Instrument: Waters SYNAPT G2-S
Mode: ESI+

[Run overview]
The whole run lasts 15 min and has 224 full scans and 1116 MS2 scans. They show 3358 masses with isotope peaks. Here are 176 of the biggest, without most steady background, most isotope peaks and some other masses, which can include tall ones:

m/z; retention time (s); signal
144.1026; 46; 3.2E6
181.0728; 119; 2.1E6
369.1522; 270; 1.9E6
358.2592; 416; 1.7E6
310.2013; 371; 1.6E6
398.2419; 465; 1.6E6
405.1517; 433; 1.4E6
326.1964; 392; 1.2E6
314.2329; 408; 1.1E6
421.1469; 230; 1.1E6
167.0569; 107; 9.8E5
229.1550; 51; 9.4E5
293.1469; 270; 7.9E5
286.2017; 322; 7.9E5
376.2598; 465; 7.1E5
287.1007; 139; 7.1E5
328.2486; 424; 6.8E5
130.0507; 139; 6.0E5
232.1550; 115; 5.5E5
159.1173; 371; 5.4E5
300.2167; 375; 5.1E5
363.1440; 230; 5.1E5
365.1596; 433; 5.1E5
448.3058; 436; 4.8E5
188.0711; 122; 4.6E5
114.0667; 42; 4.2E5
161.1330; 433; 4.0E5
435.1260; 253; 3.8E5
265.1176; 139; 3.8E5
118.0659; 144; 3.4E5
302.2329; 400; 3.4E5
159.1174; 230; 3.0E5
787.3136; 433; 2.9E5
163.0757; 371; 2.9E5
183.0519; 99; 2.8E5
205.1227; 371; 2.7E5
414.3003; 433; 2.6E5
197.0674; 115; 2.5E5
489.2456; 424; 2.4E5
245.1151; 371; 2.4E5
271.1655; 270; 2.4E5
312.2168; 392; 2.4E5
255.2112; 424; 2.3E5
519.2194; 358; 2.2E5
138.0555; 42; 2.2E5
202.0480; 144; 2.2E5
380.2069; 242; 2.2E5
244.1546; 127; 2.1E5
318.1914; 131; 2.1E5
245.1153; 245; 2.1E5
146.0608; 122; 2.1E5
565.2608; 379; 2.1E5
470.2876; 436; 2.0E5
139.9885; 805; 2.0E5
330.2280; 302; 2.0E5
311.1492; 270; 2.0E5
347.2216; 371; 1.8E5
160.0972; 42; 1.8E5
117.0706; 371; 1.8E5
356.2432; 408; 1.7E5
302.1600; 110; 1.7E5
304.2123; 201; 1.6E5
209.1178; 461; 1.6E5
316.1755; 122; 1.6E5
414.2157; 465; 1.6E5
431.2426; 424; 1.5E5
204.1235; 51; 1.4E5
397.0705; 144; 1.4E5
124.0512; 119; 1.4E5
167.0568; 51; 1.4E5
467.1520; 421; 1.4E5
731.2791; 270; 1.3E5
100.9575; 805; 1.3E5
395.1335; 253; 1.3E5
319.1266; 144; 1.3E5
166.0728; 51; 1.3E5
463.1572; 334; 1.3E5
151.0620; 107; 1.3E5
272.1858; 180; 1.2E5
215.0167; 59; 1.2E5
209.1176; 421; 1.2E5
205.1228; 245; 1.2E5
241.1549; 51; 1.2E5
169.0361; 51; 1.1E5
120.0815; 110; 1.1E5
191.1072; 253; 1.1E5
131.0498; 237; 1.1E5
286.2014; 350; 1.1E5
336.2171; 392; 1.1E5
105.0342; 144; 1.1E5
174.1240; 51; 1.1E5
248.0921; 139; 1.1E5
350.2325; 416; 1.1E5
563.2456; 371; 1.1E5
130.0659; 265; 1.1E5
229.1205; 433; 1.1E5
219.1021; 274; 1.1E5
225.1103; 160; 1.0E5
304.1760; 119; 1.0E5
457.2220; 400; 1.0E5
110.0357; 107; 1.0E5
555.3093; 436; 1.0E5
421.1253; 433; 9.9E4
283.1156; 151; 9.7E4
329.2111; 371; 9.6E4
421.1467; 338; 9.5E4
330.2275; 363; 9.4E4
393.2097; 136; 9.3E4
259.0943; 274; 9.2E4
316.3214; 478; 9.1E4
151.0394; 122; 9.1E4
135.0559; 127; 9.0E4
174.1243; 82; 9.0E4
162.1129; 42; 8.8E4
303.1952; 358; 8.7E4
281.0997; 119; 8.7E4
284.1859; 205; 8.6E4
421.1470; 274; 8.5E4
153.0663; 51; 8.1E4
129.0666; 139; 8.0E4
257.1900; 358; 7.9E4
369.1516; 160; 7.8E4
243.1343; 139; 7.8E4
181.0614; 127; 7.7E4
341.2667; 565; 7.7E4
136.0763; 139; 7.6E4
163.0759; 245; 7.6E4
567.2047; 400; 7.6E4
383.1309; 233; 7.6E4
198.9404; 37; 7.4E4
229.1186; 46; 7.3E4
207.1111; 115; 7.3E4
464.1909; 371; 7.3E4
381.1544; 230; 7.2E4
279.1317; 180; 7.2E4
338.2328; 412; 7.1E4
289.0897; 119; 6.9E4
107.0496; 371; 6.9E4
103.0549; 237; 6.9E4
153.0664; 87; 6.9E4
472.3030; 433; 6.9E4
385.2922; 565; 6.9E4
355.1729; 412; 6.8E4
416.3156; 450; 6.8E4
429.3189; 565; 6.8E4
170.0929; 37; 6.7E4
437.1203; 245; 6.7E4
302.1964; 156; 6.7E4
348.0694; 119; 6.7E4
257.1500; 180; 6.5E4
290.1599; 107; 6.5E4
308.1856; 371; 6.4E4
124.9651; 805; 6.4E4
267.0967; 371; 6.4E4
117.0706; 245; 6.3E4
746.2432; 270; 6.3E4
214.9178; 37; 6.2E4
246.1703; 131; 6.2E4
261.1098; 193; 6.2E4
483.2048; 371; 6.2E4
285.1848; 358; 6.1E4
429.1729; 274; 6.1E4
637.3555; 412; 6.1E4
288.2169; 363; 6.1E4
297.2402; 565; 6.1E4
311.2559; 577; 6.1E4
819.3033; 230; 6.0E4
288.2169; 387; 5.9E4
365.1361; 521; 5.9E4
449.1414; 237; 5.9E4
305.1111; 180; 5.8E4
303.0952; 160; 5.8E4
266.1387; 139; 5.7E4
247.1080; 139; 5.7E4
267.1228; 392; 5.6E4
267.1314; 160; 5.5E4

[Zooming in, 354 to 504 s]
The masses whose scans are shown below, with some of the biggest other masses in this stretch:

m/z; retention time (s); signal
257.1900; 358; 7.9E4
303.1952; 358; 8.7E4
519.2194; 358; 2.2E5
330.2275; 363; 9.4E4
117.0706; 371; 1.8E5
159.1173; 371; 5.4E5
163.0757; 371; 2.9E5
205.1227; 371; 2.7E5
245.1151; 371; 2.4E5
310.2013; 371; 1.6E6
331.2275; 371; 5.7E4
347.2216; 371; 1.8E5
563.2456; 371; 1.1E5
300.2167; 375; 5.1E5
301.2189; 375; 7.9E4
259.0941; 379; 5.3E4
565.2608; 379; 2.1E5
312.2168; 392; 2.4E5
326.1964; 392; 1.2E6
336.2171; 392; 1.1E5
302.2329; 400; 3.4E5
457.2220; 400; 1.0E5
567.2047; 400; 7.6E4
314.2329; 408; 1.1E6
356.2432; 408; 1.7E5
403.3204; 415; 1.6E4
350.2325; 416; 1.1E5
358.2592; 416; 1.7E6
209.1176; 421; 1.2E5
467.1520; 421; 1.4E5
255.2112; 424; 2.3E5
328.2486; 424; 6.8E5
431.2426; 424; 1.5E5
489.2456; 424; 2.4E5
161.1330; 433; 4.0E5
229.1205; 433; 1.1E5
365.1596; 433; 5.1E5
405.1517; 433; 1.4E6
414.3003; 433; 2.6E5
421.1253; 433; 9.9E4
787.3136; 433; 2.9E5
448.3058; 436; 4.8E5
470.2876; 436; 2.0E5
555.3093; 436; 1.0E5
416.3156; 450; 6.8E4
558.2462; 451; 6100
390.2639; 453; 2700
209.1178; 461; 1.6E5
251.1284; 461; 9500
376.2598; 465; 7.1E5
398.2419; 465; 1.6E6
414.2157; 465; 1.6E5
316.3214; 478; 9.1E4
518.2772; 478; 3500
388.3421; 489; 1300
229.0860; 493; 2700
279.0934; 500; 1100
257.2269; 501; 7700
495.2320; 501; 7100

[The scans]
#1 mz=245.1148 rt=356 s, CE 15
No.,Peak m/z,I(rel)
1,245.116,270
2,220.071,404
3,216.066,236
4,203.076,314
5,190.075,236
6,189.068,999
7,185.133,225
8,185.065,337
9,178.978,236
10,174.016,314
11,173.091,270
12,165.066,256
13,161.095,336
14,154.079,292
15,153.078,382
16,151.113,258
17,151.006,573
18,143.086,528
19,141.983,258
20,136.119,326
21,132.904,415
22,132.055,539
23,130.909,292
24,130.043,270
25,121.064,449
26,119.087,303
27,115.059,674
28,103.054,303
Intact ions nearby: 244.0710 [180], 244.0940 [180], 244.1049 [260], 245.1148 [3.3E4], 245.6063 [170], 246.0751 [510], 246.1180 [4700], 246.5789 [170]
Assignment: Fragments with one fitting formula: 151.113 C10H15O+, 119.087 C9H11+.

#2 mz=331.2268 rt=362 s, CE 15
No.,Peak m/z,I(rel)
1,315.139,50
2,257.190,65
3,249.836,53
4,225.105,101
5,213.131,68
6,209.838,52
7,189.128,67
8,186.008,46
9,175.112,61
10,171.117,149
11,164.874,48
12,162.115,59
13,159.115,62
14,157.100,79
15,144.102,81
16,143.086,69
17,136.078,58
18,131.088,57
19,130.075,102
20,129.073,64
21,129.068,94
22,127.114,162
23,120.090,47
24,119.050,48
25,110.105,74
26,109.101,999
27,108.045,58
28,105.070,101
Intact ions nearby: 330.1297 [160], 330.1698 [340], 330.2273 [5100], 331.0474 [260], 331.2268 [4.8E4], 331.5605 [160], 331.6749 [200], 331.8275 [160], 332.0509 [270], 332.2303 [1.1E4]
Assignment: Tentative composition C21H31O3+.
Peak formulas, by exact mass: 105.070 C8H9+; 109.101 C8H13+; 119.050 C8H7O+; 143.086 C11H11+; 157.100 C12H13+; 171.117 C13H15+; 175.112 C12H15O+; 189.128 C13H17O+; 257.190 C18H25O+ loss of C3H6O2
Candidates for C21H30O3 [M+H]+, with the chance of each: CC(C)(OC(=O)C1CC2CC1C1C3C=CC(C3)C21)C1CCC(O)C1 (0.04); CCC1(OC(=O)O)CCCCC1c1ccccc1C1CCCCC1 (0.04); CCC1(OC(=O)O)CCCCC1c1ccc(C2CCCCC2)cc1 (0.03); not listed (0.89)

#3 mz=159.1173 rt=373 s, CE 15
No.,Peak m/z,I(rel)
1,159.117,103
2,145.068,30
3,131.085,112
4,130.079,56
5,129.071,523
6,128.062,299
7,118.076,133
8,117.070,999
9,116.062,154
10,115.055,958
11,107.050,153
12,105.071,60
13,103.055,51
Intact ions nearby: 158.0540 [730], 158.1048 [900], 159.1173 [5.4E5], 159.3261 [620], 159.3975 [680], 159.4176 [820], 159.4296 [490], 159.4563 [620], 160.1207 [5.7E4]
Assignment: The ion is C12H15+. Possibly formed in the source.
Peak formulas, by exact mass: 103.055 C8H7+ loss of C4H8; 105.071 C8H9+ loss of C4H6; 115.055 C9H7+ loss of C3H8; 117.070 C9H9+ loss of C3H6; 129.071 C10H9+ loss of C2H6; 131.085 C10H11+ loss of C2H4; 159.117 C12H15+ precursor

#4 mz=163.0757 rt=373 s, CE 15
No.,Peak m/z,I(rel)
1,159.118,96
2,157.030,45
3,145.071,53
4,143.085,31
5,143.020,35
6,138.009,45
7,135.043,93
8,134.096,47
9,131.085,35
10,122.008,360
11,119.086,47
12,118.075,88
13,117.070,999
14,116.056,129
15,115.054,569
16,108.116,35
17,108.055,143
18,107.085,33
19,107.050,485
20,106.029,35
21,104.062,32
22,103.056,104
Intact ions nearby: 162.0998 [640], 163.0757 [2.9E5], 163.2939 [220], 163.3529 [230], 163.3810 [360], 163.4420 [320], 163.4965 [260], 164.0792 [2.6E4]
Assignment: The ion is C10H11O2+. Possibly formed in the source.
Peak formulas, by exact mass: 103.056 C8H7+ loss of C2H4O2; 107.050 C7H7O+ loss of C3H4O; 115.054 C9H7+ loss of CH4O2; 117.070 C9H9+ loss of CH2O2; 119.086 C9H11+ loss of CO2; 135.043 C8H7O2+ loss of C2H4

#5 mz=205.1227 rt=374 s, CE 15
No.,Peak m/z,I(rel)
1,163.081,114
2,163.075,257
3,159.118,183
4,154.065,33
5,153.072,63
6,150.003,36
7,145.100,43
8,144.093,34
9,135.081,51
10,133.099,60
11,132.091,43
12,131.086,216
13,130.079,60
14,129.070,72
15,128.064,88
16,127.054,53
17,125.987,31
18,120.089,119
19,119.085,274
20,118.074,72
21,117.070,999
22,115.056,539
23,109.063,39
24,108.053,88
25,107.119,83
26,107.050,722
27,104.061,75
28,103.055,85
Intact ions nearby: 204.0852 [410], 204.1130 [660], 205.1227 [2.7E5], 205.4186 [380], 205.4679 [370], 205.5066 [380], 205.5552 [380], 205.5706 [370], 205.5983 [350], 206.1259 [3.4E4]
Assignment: [M+H-H2O]+ of C13H18O3; a weak lead is 2-Hydroxyibuprofen, CC(C(=O)O)c1ccc(CC(C)(C)O)cc1 or something close to it.
Peak formulas, by exact mass: 103.055 C8H7+; 107.050 C7H7O+ loss of C6H10O; 115.056 C9H7+ loss of C4H10O2; 117.070 C9H9+ loss of C4H8O2; 119.085 C9H11+ loss of C4H6O2; 127.054 C10H7+; 129.070 C10H9+ loss of C3H8O2; 131.086 C10H11+ loss of C3H6O2; 135.081 C9H11O+ loss of C4H6O; 159.118 C12H15+ loss of CH2O2; 163.075 C10H11O2+ loss of C3H6
Candidates for C13H18O3 [M+H-H2O]+, with the chance of each: 2-Hydroxyibuprofen, CC(C(=O)O)c1ccc(CC(C)(C)O)cc1 (0.43); not listed (0.57)

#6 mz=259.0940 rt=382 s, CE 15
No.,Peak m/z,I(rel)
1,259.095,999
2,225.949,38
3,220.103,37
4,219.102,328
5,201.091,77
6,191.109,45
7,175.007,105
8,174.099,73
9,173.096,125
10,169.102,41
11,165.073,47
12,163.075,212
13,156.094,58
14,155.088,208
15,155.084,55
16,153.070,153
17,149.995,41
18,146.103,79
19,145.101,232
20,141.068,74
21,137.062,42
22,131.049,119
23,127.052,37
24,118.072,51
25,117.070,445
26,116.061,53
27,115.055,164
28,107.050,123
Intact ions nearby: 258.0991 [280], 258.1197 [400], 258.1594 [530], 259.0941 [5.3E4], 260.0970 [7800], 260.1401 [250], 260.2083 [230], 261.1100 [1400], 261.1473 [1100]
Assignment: The ion is C13H16NaO4+. Another ion of the same compound would help confirm this.
Peak formulas, by exact mass: 107.050 C7H7O+; 115.055 C9H7+; 117.070 C9H9+; 131.049 C9H7O+; 145.101 C11H13+; 153.070 C12H9+; 163.075 C10H11O2+ loss of C3H5NaO2; 173.096 C12H13O+ loss of CH3NaO3; 191.109 C12H15O2+ loss of CHNaO2; 201.091 C13H13O2+; 219.102 C13H15O3+ loss of HNaO; 259.095 C13H16NaO4+ precursor

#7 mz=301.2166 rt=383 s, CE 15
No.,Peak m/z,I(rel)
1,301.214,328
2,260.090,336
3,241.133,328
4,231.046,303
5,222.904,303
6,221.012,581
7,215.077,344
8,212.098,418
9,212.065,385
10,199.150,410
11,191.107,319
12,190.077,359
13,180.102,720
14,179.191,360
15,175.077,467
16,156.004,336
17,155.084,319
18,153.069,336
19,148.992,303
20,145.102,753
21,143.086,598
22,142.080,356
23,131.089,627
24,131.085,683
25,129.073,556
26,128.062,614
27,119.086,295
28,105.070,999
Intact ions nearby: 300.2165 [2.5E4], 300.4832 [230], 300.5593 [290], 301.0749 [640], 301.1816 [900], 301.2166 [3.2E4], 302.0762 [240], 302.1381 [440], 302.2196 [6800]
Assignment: Tentative composition C20H29O2+. Much of the strong signal is not assigned to this ion.

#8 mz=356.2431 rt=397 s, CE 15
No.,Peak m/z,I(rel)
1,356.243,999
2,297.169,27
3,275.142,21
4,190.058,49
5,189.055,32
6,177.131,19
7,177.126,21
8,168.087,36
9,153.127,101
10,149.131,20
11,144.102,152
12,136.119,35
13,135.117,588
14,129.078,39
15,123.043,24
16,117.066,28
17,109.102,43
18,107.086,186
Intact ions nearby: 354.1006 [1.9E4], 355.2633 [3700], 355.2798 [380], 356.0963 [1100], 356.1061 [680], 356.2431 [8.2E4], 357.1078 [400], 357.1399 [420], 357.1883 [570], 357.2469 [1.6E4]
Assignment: The ion is C19H34NO5+. Another ion of the same compound would help confirm this.
Peak formulas, by exact mass: 107.086 C8H11+; 109.102 C8H13+; 123.043 C7H7O2+; 135.117 C10H15+; 144.102 C7H14NO2+; 153.127 C10H17O+; 168.087 C5H14NO5+; 189.055 C11H9O3+; 297.169 C16H25O5+ loss of C3H9N; 356.243 C19H34NO5+ precursor

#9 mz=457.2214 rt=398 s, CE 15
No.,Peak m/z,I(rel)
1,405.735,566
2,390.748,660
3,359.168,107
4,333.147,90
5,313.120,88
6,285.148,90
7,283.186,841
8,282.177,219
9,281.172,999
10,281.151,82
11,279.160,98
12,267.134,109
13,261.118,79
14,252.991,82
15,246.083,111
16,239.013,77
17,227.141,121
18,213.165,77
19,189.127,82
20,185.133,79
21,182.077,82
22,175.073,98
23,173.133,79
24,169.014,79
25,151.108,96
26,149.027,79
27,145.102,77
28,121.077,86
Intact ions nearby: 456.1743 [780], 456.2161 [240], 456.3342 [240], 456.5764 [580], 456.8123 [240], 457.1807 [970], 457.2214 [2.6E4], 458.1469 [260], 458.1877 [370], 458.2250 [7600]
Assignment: Fragments with one fitting formula: 173.133 C13H17+, 145.102 C11H13+.

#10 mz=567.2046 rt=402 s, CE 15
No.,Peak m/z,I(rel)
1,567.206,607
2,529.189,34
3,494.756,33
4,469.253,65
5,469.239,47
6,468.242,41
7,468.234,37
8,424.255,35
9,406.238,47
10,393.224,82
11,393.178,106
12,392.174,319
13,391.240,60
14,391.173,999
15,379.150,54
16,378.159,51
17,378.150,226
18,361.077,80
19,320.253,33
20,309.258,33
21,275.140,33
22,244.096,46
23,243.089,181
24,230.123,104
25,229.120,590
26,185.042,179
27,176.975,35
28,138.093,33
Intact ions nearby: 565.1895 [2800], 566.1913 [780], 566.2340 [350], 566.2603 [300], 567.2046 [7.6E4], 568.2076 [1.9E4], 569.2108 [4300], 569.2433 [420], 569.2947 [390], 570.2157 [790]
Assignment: C25H36NaO13+; most likely C25H36O13 as [M+Na]+. No structure assigned.
Peak formulas, by exact mass: 185.042 C6H10NaO5+; 229.120 C13H18NaO2+; 391.173 C19H28NaO7+; 567.206 C25H36NaO13+ precursor

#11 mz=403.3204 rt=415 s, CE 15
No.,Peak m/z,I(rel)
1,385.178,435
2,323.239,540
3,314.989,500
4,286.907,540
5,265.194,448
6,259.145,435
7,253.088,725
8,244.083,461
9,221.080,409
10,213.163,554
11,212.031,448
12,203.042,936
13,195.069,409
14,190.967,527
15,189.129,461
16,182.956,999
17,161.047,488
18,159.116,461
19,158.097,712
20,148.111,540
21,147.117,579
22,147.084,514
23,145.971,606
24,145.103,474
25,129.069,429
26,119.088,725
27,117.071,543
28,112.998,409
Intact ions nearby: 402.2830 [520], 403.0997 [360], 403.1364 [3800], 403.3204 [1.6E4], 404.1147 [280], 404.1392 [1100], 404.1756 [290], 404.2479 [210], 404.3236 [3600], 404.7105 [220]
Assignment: Tentative composition C26H43O3+. Another ion of the same compound would help confirm this. Much of the strong signal is not assigned to this ion.

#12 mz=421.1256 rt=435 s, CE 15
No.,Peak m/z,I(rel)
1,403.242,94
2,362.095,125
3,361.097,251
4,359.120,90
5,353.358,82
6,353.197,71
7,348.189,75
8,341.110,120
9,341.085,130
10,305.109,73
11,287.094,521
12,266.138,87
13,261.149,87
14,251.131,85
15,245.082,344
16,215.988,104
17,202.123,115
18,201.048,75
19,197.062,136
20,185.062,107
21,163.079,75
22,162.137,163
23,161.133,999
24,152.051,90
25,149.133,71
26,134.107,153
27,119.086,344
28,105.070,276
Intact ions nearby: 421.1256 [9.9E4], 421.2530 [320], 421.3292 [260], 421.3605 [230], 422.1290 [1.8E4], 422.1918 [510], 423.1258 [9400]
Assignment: Fragments with one fitting formula: 161.133 C12H17+, 149.133 C11H17+, 119.086 C9H11+, 105.070 C8H9+.

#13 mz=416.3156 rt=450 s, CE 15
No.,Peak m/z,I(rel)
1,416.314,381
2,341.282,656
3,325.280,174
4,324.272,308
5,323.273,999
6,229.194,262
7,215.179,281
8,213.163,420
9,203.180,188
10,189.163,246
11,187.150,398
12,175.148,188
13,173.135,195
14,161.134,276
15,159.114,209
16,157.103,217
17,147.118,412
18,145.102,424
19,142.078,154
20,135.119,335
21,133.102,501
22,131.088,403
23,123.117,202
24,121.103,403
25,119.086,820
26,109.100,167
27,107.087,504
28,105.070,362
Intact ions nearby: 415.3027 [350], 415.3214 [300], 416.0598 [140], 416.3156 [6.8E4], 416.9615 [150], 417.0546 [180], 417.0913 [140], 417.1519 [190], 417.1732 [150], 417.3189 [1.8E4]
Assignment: The ion is C26H42NO3+.
Peak formulas, by exact mass: 105.070 C8H9+; 109.100 C8H13+; 119.086 C9H11+; 121.103 C9H13+; 123.117 C9H15+; 133.102 C10H13+; 145.102 C11H13+; 147.118 C11H15+; 157.103 C12H13+; 161.134 C12H17+; 175.148 C13H19+; 189.163 C14H21+; 203.180 C15H23+; 213.163 C16H21+; 215.179 C16H23+; 229.194 C17H25+; 323.273 C24H35+ loss of C2H7NO3; 341.282 C24H37O+ loss of C2H5NO2; 416.314 C26H42NO3+ precursor

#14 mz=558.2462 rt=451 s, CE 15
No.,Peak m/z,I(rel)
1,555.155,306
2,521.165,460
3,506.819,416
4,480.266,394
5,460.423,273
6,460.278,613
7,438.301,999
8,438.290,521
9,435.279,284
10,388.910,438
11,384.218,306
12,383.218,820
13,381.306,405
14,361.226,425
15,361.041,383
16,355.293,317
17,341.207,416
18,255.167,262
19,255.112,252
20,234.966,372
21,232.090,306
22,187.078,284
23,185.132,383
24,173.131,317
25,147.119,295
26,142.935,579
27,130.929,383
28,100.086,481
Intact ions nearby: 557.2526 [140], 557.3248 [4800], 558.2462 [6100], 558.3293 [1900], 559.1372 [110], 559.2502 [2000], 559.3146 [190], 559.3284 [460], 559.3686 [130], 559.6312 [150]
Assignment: Fragments with one fitting formula: 100.086 C4H10N3+.

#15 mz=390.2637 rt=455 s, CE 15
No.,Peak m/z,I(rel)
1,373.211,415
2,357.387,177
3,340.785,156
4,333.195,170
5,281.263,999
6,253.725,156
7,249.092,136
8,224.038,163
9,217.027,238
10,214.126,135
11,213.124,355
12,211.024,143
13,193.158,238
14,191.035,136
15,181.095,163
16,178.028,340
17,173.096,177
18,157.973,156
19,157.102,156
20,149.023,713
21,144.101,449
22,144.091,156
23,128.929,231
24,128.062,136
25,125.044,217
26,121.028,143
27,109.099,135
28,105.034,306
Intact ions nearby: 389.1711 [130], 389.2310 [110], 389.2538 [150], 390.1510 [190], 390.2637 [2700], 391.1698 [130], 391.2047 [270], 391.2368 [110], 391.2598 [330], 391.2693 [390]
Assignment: Tentative composition C23H36NO4+. This scan alone may not settle the call. Much of the strong signal is not assigned to this ion.

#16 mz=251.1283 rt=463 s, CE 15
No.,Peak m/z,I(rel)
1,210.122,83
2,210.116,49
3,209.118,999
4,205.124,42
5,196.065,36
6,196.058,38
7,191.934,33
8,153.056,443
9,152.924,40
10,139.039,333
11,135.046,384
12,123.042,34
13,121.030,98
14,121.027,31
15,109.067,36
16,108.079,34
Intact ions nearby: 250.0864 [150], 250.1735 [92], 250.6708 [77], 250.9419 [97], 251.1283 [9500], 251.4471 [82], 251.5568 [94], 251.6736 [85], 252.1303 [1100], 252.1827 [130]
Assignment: C14H19O4+; most likely C14H18O4 as [M+H]+. No structure assigned.
Peak formulas, by exact mass: 121.030 C7H5O2+; 135.046 C8H7O2+; 139.039 C7H7O3+; 153.056 C8H9O3+ loss of C6H10O; 205.124 C13H17O2+ loss of CH2O2; 209.118 C12H17O3+ loss of C2H2O

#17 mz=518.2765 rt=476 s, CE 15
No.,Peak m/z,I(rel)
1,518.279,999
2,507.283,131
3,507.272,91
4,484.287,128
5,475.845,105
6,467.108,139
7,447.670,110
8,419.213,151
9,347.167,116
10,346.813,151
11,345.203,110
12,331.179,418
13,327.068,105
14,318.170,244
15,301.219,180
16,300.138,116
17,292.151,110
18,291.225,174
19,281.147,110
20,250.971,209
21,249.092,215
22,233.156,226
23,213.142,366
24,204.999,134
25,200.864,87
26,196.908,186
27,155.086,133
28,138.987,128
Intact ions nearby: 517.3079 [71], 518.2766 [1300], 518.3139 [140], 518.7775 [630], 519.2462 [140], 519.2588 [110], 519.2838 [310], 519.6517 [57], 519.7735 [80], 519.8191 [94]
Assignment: Neutral losses: H2S to 484.287. Fragments with one fitting formula: 155.086 C12H11+. The spectrum may be mixed.

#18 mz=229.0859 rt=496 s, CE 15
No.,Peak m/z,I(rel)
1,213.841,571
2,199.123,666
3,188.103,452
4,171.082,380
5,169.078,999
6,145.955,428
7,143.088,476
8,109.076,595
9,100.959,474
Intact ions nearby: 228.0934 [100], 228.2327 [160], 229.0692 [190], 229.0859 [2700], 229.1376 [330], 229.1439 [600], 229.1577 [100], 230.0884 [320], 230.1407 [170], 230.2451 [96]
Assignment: The ion is C14H13O3+. This scan alone may not settle the call. Much of the strong signal is not assigned to this ion.

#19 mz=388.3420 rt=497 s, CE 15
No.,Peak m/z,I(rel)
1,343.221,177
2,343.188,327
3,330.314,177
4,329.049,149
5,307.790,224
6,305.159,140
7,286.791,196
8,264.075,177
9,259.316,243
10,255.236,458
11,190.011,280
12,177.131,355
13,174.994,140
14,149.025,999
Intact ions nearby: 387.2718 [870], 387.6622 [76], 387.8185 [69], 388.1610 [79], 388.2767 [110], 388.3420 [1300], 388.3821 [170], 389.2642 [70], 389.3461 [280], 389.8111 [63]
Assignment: The ion is C22H46NO4+. This scan alone may not settle the call. Much of the strong signal is not assigned to this ion.

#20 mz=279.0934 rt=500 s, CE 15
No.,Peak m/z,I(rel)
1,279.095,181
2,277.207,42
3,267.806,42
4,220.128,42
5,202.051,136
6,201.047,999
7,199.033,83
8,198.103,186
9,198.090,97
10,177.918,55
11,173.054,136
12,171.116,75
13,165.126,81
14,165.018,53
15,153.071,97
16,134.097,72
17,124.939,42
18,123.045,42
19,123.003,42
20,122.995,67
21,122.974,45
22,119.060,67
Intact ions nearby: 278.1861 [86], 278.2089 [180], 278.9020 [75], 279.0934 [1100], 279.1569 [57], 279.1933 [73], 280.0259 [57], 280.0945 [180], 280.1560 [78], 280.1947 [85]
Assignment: C18H15OP, seen as [M+H]+; assigned to Triphenylphosphine oxide, O=P(c1ccccc1)(c1ccccc1)c1ccccc1.
Peak formulas, by exact mass: 199.033 C12H8OP+ loss of C6H8; 201.047 C12H10OP+ loss of C6H6; 279.095 C18H16OP+ precursor
Candidates for C18H15OP [M+H]+, with the chance of each: Triphenylphosphine oxide, O=P(c1ccccc1)(c1ccccc1)c1ccccc1 (0.92); not listed (0.08)

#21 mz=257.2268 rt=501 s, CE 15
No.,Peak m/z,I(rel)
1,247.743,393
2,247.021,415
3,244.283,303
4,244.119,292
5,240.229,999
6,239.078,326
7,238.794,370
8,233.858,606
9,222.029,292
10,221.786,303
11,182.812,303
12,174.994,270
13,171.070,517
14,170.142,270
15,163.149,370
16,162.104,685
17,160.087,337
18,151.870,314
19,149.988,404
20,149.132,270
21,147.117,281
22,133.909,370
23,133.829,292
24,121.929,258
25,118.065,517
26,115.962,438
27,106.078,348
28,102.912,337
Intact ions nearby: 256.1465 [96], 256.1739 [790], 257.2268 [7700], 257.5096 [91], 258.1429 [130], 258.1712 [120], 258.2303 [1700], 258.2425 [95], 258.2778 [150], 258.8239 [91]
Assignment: Tentative composition C19H29+. This scan alone may not settle the call. Much of the strong signal is not assigned to this ion.

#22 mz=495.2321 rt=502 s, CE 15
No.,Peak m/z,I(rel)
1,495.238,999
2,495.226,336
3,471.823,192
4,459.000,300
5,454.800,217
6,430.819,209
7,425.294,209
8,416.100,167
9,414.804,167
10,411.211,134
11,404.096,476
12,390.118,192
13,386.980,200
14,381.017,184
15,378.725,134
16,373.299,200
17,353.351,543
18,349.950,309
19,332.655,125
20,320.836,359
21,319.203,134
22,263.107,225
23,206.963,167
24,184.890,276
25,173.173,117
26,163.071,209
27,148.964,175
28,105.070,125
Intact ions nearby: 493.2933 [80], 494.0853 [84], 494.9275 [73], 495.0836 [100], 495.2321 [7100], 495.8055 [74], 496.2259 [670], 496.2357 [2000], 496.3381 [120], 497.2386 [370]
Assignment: Neutral losses: C6H8O6 to 319.203. Fragments with one fitting formula: 105.070 C8H9+.

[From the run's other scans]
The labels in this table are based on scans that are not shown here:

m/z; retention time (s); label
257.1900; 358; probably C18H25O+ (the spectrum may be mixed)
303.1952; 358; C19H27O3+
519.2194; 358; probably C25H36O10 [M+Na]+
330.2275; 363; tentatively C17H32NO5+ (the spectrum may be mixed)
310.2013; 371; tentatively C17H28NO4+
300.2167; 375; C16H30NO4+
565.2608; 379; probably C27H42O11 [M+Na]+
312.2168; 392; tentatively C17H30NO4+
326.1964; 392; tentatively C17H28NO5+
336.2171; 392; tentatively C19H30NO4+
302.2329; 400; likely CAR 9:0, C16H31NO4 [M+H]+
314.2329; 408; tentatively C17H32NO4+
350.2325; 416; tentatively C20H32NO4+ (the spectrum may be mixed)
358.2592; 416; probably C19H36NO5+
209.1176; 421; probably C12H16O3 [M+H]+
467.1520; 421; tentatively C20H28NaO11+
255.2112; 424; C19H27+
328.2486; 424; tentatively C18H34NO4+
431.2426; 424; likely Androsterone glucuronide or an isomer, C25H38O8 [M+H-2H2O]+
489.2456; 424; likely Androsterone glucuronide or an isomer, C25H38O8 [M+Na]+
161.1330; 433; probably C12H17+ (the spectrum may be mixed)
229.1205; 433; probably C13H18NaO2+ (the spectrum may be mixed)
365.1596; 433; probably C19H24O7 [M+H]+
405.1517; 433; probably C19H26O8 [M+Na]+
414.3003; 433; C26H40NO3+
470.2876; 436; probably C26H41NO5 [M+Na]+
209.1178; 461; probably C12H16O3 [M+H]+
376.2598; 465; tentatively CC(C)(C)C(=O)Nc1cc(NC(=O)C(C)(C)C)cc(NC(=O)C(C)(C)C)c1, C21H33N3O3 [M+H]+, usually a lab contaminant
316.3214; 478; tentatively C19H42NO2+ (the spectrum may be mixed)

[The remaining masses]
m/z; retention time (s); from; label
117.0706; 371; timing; probably an in-source fragment of the molecule that gives 205.1227 (tentatively 2-Hydroxyibuprofen or an isomer)
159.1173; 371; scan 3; C12H15+
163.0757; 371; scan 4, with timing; C10H11O2+, probably an in-source fragment of the molecule that gives 205.1227 (tentatively 2-Hydroxyibuprofen or an isomer)
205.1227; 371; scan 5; tentatively 2-Hydroxyibuprofen or an isomer, C13H18O3 [M+H-H2O]+
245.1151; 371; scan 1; unknown
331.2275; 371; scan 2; tentatively C21H31O3+
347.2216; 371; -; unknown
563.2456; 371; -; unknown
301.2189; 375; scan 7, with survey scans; probably an isotope peak of 300.2167, and not the ion that its scan alone suggests
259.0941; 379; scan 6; probably C13H16NaO4+
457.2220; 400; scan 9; unknown
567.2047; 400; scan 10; probably C25H36O13 [M+Na]+
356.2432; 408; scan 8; probably C19H34NO5+
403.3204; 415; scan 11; tentatively C26H43O3+ (the spectrum may be mixed)
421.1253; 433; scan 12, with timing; probably [M+K]+ of the molecule that gives 405.1517 (C19H26O8)
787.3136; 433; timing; probably [2M+Na]+ of the molecule that gives 405.1517 (C19H26O8)
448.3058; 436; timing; probably [M+H]+ of the molecule that gives 470.2876 (C26H41NO5)
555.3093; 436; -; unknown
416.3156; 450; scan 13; C26H42NO3+
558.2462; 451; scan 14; unknown
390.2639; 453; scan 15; tentatively C23H36NO4+ (the spectrum may be mixed)
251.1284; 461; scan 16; probably C14H18O4 [M+H]+
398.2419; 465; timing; probably [M+Na]+ of the molecule that gives 376.2598 (C21H33N3O3), usually a lab contaminant
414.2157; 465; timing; probably [M+K]+ of the molecule that gives 376.2598 (C21H33N3O3), usually a lab contaminant
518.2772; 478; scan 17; unknown
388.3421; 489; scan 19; probably C22H46NO4+ (the spectrum may be mixed)
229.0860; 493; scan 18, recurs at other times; probably C14H13O3+ (the spectrum may be mixed) (perhaps background, or a peak's tail)
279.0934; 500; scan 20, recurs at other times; Triphenylphosphine oxide, C18H15OP [M+H]+, usually a lab contaminant (perhaps background, or a peak's tail)
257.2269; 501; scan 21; tentatively C19H29+ (the spectrum may be mixed)
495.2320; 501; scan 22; unknown

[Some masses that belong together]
- At 371 s, 3 masses probably come from one molecule, tentatively 2-Hydroxyibuprofen or an isomer (C13H18O3): 205.1227 [M+H-H2O]+, 117.0706 fragment and 163.0757 fragment.
- At 433 s, 3 masses probably come from one molecule, C19H26O8: 405.1517 [M+Na]+, 421.1253 [M+K]+ and 787.3136 [2M+Na]+.
- At 436 s, 2 masses probably come from one molecule, C26H41NO5: 470.2876 [M+Na]+ and 448.3058 [M+H]+.
- At 465 s, 3 masses probably come from one molecule, tentatively CC(C)(C)C(=O)Nc1cc(NC(=O)C(C)(C)C)cc(NC(=O)C(C)(C)C)c1 (C21H33N3O3), usually a lab contaminant: 376.2598 [M+H]+, 398.2419 [M+Na]+ and 414.2157 [M+K]+.